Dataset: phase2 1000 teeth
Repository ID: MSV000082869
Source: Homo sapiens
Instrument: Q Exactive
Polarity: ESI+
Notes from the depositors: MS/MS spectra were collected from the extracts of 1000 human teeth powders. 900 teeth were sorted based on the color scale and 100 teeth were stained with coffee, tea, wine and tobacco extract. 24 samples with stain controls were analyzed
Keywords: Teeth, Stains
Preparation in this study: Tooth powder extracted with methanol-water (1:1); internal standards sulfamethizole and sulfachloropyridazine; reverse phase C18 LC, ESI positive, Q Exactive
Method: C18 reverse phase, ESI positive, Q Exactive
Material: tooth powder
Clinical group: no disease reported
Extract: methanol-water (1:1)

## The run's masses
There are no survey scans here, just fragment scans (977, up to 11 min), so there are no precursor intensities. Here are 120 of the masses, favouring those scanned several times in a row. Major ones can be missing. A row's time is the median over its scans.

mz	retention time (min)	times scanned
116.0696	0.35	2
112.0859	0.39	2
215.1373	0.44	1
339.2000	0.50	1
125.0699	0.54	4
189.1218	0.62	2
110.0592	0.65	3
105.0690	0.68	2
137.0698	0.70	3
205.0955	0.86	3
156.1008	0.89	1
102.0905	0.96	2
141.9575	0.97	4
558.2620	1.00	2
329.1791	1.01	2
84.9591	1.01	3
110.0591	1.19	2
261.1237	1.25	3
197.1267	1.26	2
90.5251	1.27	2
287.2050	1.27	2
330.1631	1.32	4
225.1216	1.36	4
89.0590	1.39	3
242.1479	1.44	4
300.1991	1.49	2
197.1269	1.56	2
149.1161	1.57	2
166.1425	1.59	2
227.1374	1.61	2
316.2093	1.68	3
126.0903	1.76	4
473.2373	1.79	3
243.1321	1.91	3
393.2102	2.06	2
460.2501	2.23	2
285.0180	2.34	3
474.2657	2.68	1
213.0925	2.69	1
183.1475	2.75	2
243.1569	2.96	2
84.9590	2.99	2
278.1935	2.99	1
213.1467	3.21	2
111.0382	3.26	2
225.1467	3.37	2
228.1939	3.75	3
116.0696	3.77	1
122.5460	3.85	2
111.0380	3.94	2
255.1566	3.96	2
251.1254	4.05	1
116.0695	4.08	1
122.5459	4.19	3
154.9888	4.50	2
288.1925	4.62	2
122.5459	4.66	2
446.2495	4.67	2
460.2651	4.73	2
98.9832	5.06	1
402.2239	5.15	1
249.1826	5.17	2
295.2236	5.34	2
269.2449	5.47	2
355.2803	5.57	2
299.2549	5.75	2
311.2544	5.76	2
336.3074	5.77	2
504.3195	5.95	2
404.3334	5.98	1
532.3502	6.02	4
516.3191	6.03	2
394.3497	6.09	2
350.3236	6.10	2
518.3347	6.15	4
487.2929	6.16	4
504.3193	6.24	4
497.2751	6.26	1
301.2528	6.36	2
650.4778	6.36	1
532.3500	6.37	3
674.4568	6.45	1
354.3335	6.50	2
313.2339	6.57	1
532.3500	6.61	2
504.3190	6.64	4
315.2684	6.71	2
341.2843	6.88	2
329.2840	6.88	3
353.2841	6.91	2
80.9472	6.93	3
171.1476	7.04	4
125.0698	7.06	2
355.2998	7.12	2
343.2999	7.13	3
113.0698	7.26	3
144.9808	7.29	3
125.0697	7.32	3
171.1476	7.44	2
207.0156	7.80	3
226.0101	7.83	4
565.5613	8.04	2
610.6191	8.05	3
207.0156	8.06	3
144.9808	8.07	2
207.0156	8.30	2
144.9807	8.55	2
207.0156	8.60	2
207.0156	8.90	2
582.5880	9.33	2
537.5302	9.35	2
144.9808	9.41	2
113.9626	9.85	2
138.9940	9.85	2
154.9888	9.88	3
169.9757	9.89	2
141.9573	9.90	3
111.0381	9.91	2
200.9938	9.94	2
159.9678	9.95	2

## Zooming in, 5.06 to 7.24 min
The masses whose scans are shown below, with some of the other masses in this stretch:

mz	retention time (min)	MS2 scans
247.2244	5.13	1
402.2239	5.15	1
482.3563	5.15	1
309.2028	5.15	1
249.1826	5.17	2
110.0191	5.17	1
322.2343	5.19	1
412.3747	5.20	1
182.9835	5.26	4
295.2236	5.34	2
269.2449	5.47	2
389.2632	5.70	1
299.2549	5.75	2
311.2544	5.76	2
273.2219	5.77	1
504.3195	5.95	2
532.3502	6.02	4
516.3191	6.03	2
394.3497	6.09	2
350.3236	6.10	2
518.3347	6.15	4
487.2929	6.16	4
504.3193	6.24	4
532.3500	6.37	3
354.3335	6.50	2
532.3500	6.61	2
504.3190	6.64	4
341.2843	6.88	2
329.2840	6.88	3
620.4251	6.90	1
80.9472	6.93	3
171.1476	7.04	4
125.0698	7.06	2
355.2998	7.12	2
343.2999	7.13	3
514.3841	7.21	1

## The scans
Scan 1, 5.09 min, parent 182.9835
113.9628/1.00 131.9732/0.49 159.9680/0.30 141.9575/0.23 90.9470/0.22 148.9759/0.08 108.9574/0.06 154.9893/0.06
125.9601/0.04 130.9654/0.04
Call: Reads as inorganic or metal-containing ion. (p = 0.80)

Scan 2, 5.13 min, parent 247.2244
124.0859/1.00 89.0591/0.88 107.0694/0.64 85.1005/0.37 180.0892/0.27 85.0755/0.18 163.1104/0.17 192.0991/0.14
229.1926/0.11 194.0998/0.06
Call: Ion formula probably C14H31O3+. Another ion of the same compound would help confirm this. (p = 0.84).
Fragment ions: m/z 85.1005 C6H13+; m/z 107.0694 C4H11O3+

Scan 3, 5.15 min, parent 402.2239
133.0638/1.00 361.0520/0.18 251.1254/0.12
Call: C23H32NO5+; most likely C23H28O5 as [M+NH4]+. No structure assigned. (p = 0.91). Likely class: Benzene and substituted derivatives. A better scan would help confirm this.
Fragment ions: m/z 133.0638 C9H9O+; m/z 251.1254 C14H19O4+
Chance of each structure for C23H28O5 [M+NH4]+: 18% C=C(C)C(=O)OCCOc1ccc(C(C)(C)c2ccc(OCCO)cc2)cc1 (in silico); 82% none of these

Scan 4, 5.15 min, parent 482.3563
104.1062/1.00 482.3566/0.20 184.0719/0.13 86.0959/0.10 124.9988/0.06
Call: Likely the lipid LPC O-16:0 (C24H52NO6P, [M+H]+). (p = 0.84).
Fragment ions: m/z 86.0959 C5H12N+; m/z 104.1062 C5H14NO+; m/z 124.9988 C2H6O4P+; m/z 184.0719 C5H15NO4P+; m/z 482.3566 precursor

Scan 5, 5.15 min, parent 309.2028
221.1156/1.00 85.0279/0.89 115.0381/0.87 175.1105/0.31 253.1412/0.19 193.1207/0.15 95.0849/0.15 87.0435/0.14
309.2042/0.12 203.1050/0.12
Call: C18H29O4+; most likely C18H28O4 as [M+H]+. No structure assigned. (p = 0.82).
Fragment ions: m/z 85.0279 C4H5O2+; m/z 87.0435 C4H7O2+; m/z 95.0849 C7H11+; m/z 115.0381 C5H7O3+; m/z 175.1105 C12H15O+; m/z 193.1207 C12H17O2+; m/z 221.1156 C13H17O3+ (loss of C5H12O); m/z 253.1412 C14H21O4+ (loss of C4H8); m/z 309.2042 precursor

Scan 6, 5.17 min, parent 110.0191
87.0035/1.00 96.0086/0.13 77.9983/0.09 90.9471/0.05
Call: Reads as inorganic or metal-containing ion. (p = 0.92)

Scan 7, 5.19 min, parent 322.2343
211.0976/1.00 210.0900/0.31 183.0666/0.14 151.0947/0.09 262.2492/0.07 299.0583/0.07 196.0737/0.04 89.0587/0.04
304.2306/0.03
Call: Ion formula probably C19H32NO3+. A better scan would help confirm this. Some main peaks are unassigned, so the spectrum may be mixed.

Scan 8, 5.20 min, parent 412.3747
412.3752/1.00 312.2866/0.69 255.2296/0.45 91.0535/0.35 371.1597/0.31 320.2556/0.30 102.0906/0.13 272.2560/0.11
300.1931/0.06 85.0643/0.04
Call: C25H50NO3+; most likely C25H49NO3 as [M+H]+. No structure assigned. (p = 0.82). Likely class: Fatty Acyls. A better scan would help confirm this.
Fragment ions: m/z 85.0643 C5H9O+; m/z 91.0535 C7H7+; m/z 102.0906 C5H12NO+; m/z 255.2296 C16H31O2+; m/z 272.2560 C16H34NO2+; m/z 312.2866 C19H38NO2+; m/z 412.3752 precursor
Chance of each structure for C25H49NO3 [M+H]+: 15% CCCCCCCCCCCCCC(=O)OCCN1C(C)(C)CC(O)CC1(C)C (in silico); 85% none of these

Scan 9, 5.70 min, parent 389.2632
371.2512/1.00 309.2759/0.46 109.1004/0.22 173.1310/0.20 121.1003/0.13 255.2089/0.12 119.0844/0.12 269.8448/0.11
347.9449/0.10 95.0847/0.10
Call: Tentative formulas, best first: C22H38NaO4+, score 0.55. The first would be C22H38O4 as [M+Na]+. Assuming C22H38NaO4+: fragments: 371.2512 C22H36NaO3+, 255.2089 C19H27+, 173.1310 C13H17+, 121.1003 C9H13+, 119.0844 C9H11+, 109.1004 C8H13+, 95.0847 C7H11+.

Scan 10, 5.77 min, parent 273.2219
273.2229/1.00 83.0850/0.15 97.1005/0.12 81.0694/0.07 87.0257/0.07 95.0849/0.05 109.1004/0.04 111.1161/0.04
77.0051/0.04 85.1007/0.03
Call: C16H33OS+; most likely C16H32OS as [M+H]+. No structure assigned. (p = 0.88).
Fragment ions: m/z 77.0051 C2H5OS+; m/z 81.0694 C6H9+; m/z 83.0850 C6H11+; m/z 85.1007 C6H13+; m/z 87.0257 C4H7S+; m/z 95.0849 C7H11+; m/z 97.1005 C7H13+; m/z 109.1004 C8H13+; m/z 111.1161 C8H15+; m/z 273.2229 precursor

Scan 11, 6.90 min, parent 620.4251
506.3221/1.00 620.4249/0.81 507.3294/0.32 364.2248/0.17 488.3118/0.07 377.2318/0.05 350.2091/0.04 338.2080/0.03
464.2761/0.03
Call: Tentative formulas, best first: C39H58NO5+, score 0.28.

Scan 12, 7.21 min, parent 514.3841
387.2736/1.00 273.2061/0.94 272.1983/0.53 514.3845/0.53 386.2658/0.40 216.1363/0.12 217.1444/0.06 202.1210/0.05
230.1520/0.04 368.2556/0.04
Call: Ion formula probably C32H52NO4+. A better scan would help confirm this. (p = 0.70).
Fragment ions: m/z 202.1210 C13H16NO+; m/z 216.1363 C14H18NO+; m/z 230.1520 C15H20NO+; m/z 272.1983 C18H26NO+; m/z 273.2061 C18H27NO+•; m/z 386.2658 C24H36NO3+; m/z 387.2736 C24H37NO3+•; m/z 514.3845 precursor

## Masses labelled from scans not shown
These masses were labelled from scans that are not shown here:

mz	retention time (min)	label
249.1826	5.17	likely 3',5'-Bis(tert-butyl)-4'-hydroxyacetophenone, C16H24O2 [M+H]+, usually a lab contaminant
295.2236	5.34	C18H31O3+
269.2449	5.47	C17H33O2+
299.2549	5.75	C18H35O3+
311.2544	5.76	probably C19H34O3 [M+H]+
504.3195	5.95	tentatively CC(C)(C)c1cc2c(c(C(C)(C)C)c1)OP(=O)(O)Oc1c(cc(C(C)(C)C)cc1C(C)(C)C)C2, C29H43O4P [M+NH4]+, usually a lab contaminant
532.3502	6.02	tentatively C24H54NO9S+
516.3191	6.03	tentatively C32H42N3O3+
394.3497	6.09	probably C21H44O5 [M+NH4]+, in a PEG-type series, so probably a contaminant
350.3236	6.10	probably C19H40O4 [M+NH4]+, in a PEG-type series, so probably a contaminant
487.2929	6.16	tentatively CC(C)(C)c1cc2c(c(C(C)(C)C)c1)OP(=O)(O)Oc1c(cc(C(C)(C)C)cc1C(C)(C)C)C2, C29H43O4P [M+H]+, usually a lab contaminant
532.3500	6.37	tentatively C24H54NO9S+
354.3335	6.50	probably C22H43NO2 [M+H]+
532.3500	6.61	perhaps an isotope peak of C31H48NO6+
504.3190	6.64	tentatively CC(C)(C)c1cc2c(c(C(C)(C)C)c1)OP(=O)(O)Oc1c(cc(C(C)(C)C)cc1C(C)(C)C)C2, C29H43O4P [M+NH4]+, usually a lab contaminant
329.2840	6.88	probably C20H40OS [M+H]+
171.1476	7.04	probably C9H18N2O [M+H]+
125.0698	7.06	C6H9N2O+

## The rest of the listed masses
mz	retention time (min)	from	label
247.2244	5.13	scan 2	tentatively C14H31O3+
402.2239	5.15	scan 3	probably C23H28O5 [M+NH4]+
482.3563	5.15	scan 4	likely LPC O-16:0, C24H52NO6P [M+H]+
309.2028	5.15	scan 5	probably C18H28O4 [M+H]+
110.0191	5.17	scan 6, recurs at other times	probably an inorganic or metal-containing ion (perhaps background, or a peak's tail)
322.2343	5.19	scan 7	tentatively C19H32NO3+ (the spectrum may be mixed)
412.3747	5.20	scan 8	probably C25H49NO3 [M+H]+
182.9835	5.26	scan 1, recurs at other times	probably an inorganic or metal-containing ion (perhaps background, or a peak's tail)
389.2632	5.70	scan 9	no label
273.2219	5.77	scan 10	probably C16H32OS [M+H]+
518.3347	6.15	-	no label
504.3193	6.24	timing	probably [M+NH4]+ of the molecule that gives 487.2929 (C29H43O4P), usually a lab contaminant
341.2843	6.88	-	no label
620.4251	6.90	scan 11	no label
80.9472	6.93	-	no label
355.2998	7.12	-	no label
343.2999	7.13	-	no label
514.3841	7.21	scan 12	tentatively C32H52NO4+

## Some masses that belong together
- At 6.16 min, 2 masses probably come from one molecule, tentatively CC(C)(C)c1cc2c(c(C(C)(C)C)c1)OP(=O)(O)Oc1c(cc(C(C)(C)C)cc1C(C)(C)C)C2 (C29H43O4P), usually a lab contaminant: 487.2929 [M+H]+ and 504.3193 [M+NH4]+.